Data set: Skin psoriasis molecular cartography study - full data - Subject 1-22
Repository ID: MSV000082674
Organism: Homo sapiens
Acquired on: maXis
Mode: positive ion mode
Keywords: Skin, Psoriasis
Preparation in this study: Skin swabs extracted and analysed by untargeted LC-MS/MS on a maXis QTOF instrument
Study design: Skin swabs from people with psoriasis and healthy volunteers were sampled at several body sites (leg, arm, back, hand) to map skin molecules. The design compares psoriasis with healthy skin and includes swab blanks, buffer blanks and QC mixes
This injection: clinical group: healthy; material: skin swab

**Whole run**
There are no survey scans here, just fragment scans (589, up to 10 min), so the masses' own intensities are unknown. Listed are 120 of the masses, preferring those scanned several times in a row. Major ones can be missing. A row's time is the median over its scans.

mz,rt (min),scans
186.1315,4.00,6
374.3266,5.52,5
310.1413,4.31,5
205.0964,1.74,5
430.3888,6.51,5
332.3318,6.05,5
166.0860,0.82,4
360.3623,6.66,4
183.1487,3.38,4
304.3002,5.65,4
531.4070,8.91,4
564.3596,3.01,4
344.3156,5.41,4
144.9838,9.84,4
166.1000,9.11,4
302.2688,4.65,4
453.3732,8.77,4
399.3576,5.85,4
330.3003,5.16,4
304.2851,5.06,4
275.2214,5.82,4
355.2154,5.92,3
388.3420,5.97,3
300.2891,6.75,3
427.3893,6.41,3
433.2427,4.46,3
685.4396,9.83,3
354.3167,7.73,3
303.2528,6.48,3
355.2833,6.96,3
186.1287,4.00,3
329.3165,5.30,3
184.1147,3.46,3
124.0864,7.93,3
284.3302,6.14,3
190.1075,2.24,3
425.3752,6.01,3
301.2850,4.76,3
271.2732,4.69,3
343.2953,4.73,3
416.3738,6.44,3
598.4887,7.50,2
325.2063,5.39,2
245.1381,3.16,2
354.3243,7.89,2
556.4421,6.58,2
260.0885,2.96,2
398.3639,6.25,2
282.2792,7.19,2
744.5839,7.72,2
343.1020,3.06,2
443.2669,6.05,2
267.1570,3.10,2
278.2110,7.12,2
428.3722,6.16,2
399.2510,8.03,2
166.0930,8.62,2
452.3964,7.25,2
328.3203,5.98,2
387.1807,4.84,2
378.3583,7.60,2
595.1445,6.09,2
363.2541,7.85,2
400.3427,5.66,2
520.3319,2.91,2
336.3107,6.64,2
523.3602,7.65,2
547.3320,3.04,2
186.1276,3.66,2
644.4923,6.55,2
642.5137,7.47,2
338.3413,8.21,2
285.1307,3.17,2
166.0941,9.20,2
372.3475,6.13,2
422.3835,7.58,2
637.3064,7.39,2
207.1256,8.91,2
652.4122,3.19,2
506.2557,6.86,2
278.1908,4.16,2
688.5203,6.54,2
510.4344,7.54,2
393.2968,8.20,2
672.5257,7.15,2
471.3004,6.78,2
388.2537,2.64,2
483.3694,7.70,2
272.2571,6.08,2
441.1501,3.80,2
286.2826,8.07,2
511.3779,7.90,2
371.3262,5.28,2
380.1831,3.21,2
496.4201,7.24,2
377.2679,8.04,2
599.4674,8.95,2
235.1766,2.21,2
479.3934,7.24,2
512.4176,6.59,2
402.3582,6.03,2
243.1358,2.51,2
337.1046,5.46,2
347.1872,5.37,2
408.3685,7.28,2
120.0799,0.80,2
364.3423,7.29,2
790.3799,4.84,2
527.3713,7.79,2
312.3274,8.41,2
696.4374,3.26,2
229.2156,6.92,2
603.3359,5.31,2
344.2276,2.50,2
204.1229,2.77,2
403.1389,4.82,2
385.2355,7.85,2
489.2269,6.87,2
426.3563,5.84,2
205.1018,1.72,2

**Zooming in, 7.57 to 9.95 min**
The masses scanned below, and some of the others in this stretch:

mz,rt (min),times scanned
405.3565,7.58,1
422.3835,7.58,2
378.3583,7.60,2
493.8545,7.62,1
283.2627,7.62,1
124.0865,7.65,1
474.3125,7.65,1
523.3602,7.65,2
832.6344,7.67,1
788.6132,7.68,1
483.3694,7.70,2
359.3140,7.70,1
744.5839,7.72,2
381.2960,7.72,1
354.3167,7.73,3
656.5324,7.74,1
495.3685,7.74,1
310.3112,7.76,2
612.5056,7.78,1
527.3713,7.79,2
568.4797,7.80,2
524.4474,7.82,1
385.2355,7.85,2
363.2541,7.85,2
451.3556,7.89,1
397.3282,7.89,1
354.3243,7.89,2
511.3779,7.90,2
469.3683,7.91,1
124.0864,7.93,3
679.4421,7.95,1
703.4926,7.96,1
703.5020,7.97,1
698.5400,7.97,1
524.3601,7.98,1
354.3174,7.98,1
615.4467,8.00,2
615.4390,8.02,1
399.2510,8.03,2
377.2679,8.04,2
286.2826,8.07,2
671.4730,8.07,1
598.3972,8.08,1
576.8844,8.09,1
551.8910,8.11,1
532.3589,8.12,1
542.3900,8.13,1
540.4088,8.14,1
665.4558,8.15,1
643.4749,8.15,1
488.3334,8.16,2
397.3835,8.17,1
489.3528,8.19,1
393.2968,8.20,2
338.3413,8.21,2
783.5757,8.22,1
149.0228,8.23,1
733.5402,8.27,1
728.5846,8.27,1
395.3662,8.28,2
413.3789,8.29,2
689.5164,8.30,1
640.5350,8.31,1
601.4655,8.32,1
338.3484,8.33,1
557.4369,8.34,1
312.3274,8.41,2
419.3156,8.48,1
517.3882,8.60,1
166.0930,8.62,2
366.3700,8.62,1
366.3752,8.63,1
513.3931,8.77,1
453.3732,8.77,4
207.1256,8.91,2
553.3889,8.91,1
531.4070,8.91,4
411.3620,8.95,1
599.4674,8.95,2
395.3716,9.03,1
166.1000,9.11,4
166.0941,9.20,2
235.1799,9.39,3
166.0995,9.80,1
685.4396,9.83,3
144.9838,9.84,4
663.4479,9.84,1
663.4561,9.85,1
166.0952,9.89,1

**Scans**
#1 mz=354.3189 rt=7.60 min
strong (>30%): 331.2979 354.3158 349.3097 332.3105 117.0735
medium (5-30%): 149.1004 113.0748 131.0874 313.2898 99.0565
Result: No annotation.

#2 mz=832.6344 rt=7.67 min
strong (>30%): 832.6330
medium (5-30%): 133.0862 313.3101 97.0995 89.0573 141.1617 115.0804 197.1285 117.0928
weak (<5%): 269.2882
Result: Ion formula probably C42H90NO14+. This scan alone may not settle the call.

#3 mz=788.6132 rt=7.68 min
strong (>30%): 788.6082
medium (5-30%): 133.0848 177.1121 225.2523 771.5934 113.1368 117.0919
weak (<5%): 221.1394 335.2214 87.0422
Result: Ion formula probably C40H86NO13+. This scan alone may not settle the call.
Peak formulas, by exact mass:
  788.6082 = C40H86NO13+ precursor
  335.2214 = C20H31O4+
  221.1394 = C10H21O5+
  177.1121 = C8H17O4+
  133.0848 = C6H13O3+
  117.0919 = C6H13O2+
Structure candidates for C40H82O13 [M+NH4]+, most likely first:
  CCCCCCCCCCCCCCCCOCCOCCOCCOCCOCCOCCOCCOCCOCCOCCOCCOCCO, p=20%
  CCCCCCCCCCCCC(CC)COCCOCCOCCOCCOCCOCCOCCOCCOCCOCCOCCOCCO, p=3%
  none of these, p=77%

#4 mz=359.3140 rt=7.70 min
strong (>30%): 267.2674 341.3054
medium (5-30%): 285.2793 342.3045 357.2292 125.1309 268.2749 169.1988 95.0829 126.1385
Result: Tentatively the lipid MG 18:0 (C21H42O4, [M+H]+). This scan alone may not settle the call.
Peak formulas, by exact mass:
  341.3054 = C21H41O3+
  285.2793 = C18H37O2+
  267.2674 = C18H35O+

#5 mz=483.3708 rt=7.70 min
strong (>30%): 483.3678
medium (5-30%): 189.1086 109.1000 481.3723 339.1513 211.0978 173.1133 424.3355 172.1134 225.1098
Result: Ion formula probably C28H51O6+. May be an in-source fragment.

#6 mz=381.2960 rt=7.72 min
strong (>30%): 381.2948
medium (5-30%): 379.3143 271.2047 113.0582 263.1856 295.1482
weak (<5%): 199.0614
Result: Elutes with scan 4, and the two masses fit one molecule, C21H42O4, as [M+H]+ there and [M+Na]+ here. So this ion is probably C21H42NaO4+.

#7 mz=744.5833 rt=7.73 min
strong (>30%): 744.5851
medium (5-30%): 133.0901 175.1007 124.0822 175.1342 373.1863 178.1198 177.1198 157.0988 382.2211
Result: Ion formula probably C38H82NO12+. This scan alone may not settle the call.

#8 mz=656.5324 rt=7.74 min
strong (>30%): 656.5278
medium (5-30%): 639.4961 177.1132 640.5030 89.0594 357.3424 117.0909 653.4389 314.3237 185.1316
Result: Ion formula probably C34H74NO10+.

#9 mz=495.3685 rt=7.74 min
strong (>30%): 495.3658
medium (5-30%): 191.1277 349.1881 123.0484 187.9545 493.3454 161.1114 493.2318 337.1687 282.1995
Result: Ion formula probably C27H52NaO6+. This ion alone may not settle the call.

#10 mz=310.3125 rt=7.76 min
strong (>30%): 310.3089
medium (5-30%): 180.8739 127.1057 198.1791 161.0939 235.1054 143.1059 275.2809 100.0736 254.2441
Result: Ion formula probably C20H40NO+. This scan alone may not settle the call.

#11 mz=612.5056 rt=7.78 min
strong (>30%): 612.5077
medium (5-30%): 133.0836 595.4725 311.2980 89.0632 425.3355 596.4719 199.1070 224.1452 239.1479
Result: Ion formula probably C32H70NO9+. This scan alone may not settle the call.

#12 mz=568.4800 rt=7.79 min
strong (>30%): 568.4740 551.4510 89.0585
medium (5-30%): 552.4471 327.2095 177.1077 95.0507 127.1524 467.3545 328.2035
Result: Composition C30H66NO8+; not identified further. This scan alone may not settle the call.
Peak formulas, by exact mass:
  568.4740 = C30H66NO8+ precursor
  552.4471 = C29H62NO8+
  551.4510 = C30H63O8+
  467.3545 = C24H51O8+

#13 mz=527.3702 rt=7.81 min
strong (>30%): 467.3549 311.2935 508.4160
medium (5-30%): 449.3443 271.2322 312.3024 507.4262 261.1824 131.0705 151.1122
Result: Ion formula probably C33H51O5+. This scan alone may not settle the call.

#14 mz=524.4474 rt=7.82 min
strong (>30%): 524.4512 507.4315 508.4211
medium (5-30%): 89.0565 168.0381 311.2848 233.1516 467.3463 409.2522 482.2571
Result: Ion formula probably C28H62NO7+. This scan alone may not settle the call.

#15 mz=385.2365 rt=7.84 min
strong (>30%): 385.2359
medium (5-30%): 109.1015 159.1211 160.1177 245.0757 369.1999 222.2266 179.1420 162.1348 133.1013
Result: Ion formula probably C22H34NaO4+. This scan alone may not settle the call.

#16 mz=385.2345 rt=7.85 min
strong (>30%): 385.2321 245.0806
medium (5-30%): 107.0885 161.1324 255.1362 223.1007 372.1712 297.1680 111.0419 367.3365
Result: Ion formula probably C22H34NaO4+.

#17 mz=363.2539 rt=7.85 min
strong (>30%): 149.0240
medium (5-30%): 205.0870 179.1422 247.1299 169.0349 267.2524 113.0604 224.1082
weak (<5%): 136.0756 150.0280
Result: Tentatively Diheptyl phthalate, CCCCCCCOC(=O)c1ccccc1C(=O)OCCCCCCC or a related isomer (C22H34O4, [M+H]+). Likely class: Benzene and substituted derivatives.
Peak formulas, by exact mass:
  205.0870 = C12H13O3+
  179.1422 = C12H19O+
  149.0240 = C8H5O3+
  113.0604 = C6H9O2+
Structure candidates for C22H34O4 [M+H]+, most likely first:
  Diheptyl phthalate, CCCCCCCOC(=O)c1ccccc1C(=O)OCCCCCCC, p=24%
  Butyl decyl phthalate, CCCCCCCCCCOC(=O)c1ccccc1C(=O)OCCCC, p=10%
  Butyl isodecyl phthalate, CCCCOC(=O)c1ccccc1C(=O)OCCCCCCCC(C)C, p=4%
  Diisoheptyl phthalate, CC(C)CCCCOC(=O)c1ccccc1C(=O)OCCCCC(C)C, p=4%
  none of these, p=58%

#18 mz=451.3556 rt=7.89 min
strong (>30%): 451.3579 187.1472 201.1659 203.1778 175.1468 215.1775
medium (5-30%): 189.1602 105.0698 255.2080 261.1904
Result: Ion formula probably C31H47O2+.

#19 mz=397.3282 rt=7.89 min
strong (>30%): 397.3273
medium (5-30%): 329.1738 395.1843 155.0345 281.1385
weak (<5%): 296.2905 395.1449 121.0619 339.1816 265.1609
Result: Composition C22H46NaO4+; not identified further. This ion alone may not settle the call.

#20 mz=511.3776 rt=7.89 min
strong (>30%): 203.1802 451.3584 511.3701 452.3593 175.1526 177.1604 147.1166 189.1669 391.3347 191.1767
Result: Precursor loses C2H4O2 to 451.3584. Small ions: 147.1166 C11H15+.

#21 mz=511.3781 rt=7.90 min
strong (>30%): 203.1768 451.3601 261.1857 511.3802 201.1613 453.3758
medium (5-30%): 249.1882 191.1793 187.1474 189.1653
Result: Ion formula probably C33H51O4+.

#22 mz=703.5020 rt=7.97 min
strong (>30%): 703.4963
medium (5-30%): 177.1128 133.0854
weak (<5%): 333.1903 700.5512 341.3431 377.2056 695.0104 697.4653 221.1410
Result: Ion formula probably C36H72NaO11+. This ion alone may not settle the call.

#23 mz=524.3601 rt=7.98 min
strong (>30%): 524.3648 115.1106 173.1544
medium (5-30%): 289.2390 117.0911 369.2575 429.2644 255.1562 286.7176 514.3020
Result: Small ions: 173.1544 C10H21O2+.

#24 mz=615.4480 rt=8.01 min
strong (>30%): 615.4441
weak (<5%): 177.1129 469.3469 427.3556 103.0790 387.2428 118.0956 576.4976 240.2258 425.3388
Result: Ion formula probably C32H64NaO9+. This ion alone may not settle the call.

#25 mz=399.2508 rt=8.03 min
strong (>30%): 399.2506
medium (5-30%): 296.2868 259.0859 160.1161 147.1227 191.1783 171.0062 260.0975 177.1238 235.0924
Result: Ion formula probably C23H36NaO4+. This scan alone may not settle the call.

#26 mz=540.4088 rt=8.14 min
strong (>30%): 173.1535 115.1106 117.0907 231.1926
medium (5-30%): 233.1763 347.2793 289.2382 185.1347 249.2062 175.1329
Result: Unknown.

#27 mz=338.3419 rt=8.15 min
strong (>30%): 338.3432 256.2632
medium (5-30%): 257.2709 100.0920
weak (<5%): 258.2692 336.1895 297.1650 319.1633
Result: [M+H]+ of C22H43NO; probably N-cyclohexylhexadecanamide, CCCCCCCCCCCCCCCC(=O)NC1CCCCC1 or a near isomer.
Peak formulas, by exact mass:
  338.3432 = C22H44NO+ precursor
  256.2632 = C16H34NO+

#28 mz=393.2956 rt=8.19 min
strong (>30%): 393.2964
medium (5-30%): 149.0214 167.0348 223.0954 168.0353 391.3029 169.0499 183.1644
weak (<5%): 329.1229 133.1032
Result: Ion formula probably C22H42NaO4+. This scan alone may not settle the call.

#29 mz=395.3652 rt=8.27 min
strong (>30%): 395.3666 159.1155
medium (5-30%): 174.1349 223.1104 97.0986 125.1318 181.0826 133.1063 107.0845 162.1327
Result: Composition C29H47+; not identified further. This scan alone may not settle the call.

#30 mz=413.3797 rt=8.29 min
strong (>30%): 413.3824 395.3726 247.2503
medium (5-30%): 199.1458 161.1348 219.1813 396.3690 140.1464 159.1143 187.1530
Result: Unassigned.

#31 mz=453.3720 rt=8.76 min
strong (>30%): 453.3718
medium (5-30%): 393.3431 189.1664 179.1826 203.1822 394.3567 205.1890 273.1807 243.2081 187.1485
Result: Ion formula probably C31H49O2+.

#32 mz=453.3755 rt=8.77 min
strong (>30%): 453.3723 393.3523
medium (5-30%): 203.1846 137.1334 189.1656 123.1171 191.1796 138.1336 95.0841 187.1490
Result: Ion formula probably C31H49O2+.

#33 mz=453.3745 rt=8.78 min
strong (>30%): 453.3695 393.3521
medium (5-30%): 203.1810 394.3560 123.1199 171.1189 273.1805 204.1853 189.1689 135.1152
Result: Composition C31H49O2+; not identified further. This scan alone may not settle the call.

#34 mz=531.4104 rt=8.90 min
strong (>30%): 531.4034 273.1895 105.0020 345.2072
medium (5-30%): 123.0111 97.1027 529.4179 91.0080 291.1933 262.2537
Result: Likely formula C30H58O5S ([M+H]+, ion C30H59O5S+).

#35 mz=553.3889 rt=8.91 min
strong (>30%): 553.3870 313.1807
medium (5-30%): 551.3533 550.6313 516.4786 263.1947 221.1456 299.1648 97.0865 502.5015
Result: Elutes with scan 34, and the two masses fit one molecule, C30H58O5S, as [M+H]+ there and [M+Na]+ here. Going by this scan only: Tentatively vitamin e succinate, Cc1c(C)c2c(c(C)c1OC(=O)CCC(=O)O)CCC(C)(CCCC(C)CCCC(C)CCCC(C)C)O2 or a related isomer (C33H54O5, [M+Na]+). This scan alone may not settle the call.
Peak formulas, by exact mass:
  553.3870 = C33H54NaO5+ precursor
  313.1807 = C20H25O3+
  299.1648 = C19H23O3+

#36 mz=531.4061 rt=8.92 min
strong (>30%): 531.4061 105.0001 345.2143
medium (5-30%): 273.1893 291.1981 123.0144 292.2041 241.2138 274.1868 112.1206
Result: Elutes with scan 35, and the two masses fit one molecule, C33H54O5, as [M+Na]+ there and [M+H]+ here. From this scan alone: [M+H]+ of C30H58O5S; probably CCCCCCCCCCCCOC(=O)CCSCCC(=O)OCCCCCCC(O)CCCCC or a near isomer.

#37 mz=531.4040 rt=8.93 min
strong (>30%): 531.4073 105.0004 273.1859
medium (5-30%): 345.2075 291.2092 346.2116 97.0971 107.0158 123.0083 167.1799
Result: Elutes with scan 35, and together they fit one molecule, C33H54O5, as [M+Na]+ there and [M+H]+ here. Going by this scan only: Tentatively CCCCCCCCCCCCOC(=O)CCSCCC(=O)OCCCCCCC(O)CCCCC or a related isomer (C30H58O5S, [M+H]+).
Peak formulas, by exact mass:
  531.4073 = C30H59O5S+ precursor
  345.2075 = C18H33O4S+
  167.1799 = C12H23+
  107.0158 = C3H7O2S+
  105.0004 = C3H5O2S+
Structure candidates for C30H58O5S [M+H]+, most likely first:
  CCCCCCCCCCCCOC(=O)CCSCCC(=O)OCCCCCCC(O)CCCCC, p=31%
  Didodecyl 3,3'-sulphinylbispropionate, CCCCCCCCCCCCOC(=O)CC[S+]([O-])CCC(=O)OCCCCCCCCCCCC, p=8%
  none of these, p=61%

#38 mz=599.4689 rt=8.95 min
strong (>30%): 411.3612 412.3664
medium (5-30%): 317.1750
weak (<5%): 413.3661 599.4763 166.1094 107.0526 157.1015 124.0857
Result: Likely formula C38H62O5 ([M+H]+, ion C38H63O5+).
Peak formulas, by exact mass:
  411.3612 = C29H47O+
  317.1750 = C19H25O4+
Structure candidates for C38H62O5 [M+H]+, most likely first:
  CCC(CCC(C)C1CCC2C3C(=O)C=C4CC(OC(=O)CCCCCCCC(=O)O)CCC4(C)C3CCC12C)C(C)C (in silico), p=15%
  none of these, p=85%

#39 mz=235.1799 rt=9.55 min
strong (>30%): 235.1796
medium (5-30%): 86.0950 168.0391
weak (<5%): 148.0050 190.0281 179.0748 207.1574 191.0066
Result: Composition C14H23N2O+; not identified further. This scan alone may not settle the call.

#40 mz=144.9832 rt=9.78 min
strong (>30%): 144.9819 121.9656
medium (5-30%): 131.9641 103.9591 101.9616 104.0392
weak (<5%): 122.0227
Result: Probably not a sample metabolite as such: chromium adduct ion, CrC2H7NO3+.

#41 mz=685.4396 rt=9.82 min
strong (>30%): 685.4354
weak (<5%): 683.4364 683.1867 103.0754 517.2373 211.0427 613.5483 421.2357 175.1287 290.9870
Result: Ion formula probably C42H63NaO4P+. This ion alone may not settle the call.

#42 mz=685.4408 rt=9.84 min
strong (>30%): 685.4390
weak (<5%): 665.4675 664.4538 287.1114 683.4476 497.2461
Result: Ion formula probably C42H63NaO4P+. This ion alone may not settle the call.

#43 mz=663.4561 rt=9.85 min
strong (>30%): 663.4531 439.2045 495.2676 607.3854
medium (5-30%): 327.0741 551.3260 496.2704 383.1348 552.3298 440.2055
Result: [M+H]+ of C42H63O4P, probably Tris(2,4-di-tert-butylphenyl)phosphate, CC(C)(C)c1ccc(OP(=O)(Oc2ccc(C(C)(C)C)cc2C(C)(C)C)Oc2ccc(C(C)(C)C)cc2C(C)(C)C)c(C(C)(C)C)c1.

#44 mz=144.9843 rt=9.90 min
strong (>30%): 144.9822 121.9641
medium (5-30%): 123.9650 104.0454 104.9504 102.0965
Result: Reads as inorganic or metal-containing ion. This scan alone may not settle the call.

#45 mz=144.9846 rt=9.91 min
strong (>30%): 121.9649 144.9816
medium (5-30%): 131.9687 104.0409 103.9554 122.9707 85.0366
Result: Probably not a sample metabolite as such: chromium adduct ion, CrC2H7NO3+.

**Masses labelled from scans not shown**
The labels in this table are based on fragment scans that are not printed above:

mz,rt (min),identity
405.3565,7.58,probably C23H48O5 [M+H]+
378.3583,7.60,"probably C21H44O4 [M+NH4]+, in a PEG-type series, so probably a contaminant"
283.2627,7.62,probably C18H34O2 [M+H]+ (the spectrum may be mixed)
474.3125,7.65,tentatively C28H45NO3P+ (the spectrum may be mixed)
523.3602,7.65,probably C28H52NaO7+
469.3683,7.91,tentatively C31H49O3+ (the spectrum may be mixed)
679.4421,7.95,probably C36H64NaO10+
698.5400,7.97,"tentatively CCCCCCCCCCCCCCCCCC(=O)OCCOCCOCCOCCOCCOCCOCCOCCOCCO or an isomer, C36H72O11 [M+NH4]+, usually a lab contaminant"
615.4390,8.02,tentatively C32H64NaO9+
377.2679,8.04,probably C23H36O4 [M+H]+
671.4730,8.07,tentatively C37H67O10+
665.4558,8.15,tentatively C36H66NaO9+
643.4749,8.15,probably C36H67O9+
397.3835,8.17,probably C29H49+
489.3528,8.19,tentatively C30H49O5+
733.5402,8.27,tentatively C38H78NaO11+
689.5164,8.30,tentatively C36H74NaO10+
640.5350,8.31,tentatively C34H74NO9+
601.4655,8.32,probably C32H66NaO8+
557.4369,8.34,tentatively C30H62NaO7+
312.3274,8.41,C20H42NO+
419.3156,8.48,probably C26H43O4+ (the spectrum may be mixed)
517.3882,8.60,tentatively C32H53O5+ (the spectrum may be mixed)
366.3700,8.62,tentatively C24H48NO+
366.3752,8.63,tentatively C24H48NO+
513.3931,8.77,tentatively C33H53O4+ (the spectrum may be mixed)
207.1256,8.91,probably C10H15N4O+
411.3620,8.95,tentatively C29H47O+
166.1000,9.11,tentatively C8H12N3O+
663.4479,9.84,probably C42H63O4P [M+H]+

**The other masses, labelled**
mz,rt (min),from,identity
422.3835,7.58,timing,probably [M+NH4]+ of the molecule that gives 405.3565 (C23H48O5)
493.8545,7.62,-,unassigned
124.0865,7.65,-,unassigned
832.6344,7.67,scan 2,tentatively C42H90NO14+
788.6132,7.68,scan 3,tentatively C40H86NO13+
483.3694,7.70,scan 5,tentatively C28H51O6+
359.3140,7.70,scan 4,"tentatively MG 18:0, C21H42O4 [M+H]+"
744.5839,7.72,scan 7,tentatively C38H82NO12+
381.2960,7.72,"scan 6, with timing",probably [M+Na]+ of the molecule that gives 359.3140 (tentatively MG 18:0)
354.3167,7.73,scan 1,unassigned
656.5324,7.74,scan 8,tentatively C34H74NO10+
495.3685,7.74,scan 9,tentatively C27H52NaO6+
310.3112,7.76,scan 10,tentatively C20H40NO+
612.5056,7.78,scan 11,tentatively C32H70NO9+
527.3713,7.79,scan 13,tentatively C33H51O5+
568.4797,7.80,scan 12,probably C30H66NO8+
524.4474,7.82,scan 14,tentatively C28H62NO7+
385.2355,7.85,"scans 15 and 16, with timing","probably [M+Na]+ of the molecule that gives 363.2541 (tentatively Diheptyl phthalate or an isomer), usually a lab contaminant"
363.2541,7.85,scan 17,"tentatively Diheptyl phthalate or an isomer, C22H34O4 [M+H]+, usually a lab contaminant"
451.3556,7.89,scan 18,tentatively C31H47O2+
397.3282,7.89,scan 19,probably C22H46NaO4+
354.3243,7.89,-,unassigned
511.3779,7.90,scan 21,tentatively C33H51O4+
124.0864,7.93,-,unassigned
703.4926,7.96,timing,"probably [M+Na]+ of the molecule that gives 698.5400 (C36H72O11), usually a lab contaminant"
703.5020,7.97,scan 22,tentatively C36H72NaO11+
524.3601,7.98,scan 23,unassigned
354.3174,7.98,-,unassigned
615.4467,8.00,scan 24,tentatively C32H64NaO9+
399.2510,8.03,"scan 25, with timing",probably [M+Na]+ of the molecule that gives 377.2679 (C23H36O4)
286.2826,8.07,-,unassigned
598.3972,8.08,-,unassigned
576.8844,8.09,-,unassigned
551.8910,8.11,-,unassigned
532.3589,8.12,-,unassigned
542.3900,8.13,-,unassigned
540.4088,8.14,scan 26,unassigned
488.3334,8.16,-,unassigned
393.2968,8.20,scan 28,tentatively C22H42NaO4+
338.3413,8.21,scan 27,"likely N-cyclohexylhexadecanamide or an isomer, C22H43NO [M+H]+, usually a lab contaminant"
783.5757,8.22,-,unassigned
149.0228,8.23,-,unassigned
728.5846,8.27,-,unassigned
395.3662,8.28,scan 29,probably C29H47+
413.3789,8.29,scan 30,unassigned
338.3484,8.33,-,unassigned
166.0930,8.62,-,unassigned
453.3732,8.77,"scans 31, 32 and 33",tentatively C31H49O2+
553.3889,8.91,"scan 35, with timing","tentatively vitamin e succinate or an isomer, C33H54O5 [M+Na]+, though it may just be [M+Na]+ of the molecule that gives 531.4070 (likely CCCCCCCCCCCCOC(=O)CCSCCC(=O)OCCCCCCC(O)CCCCC or an isomer), usually a lab contaminant"
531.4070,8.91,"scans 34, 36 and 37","likely CCCCCCCCCCCCOC(=O)CCSCCC(=O)OCCCCCCC(O)CCCCC or an isomer, C30H58O5S [M+H]+, usually a lab contaminant"
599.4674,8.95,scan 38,probably C38H62O5 [M+H]+
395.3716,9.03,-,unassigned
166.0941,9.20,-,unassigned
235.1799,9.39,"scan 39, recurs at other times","probably C14H23N2O+ (perhaps background, or a peak's tail)"
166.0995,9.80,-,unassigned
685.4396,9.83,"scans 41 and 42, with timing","probably [M+Na]+ of the molecule that gives 663.4561 (likely Tris(2,4-di-tert-butylphenyl)phosphate), usually a lab contaminant"
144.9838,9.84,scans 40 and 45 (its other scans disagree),probably a chromium adduct ion
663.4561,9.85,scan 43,"likely Tris(2,4-di-tert-butylphenyl)phosphate, C42H63O4P [M+H]+, usually a lab contaminant"
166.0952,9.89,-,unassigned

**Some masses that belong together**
- At 7.58 min, 2 masses probably come from one molecule, C23H48O5: 405.3565 [M+H]+ and 422.3835 [M+NH4]+.
- At 7.70 min, 2 masses probably come from one molecule, tentatively MG 18:0 (C21H42O4): 359.3140 [M+H]+ and 381.2960 [M+Na]+.
- At 7.85 min, 2 masses probably come from one molecule, tentatively Diheptyl phthalate or an isomer (C22H34O4), usually a lab contaminant: 363.2541 [M+H]+ and 385.2355 [M+Na]+.
- At 7.97 min, 2 masses probably come from one molecule, tentatively CCCCCCCCCCCCCCCCCC(=O)OCCOCCOCCOCCOCCOCCOCCOCCOCCO or an isomer (C36H72O11), usually a lab contaminant: 698.5400 [M+NH4]+ and 703.4926 [M+Na]+.
- At 8.04 min, 2 masses probably come from one molecule, C23H36O4: 377.2679 [M+H]+ and 399.2510 [M+Na]+.
- At 9.85 min, 2 masses probably come from one molecule, likely Tris(2,4-di-tert-butylphenyl)phosphate (C42H63O4P), usually a lab contaminant: 663.4561 [M+H]+ and 685.4396 [M+Na]+.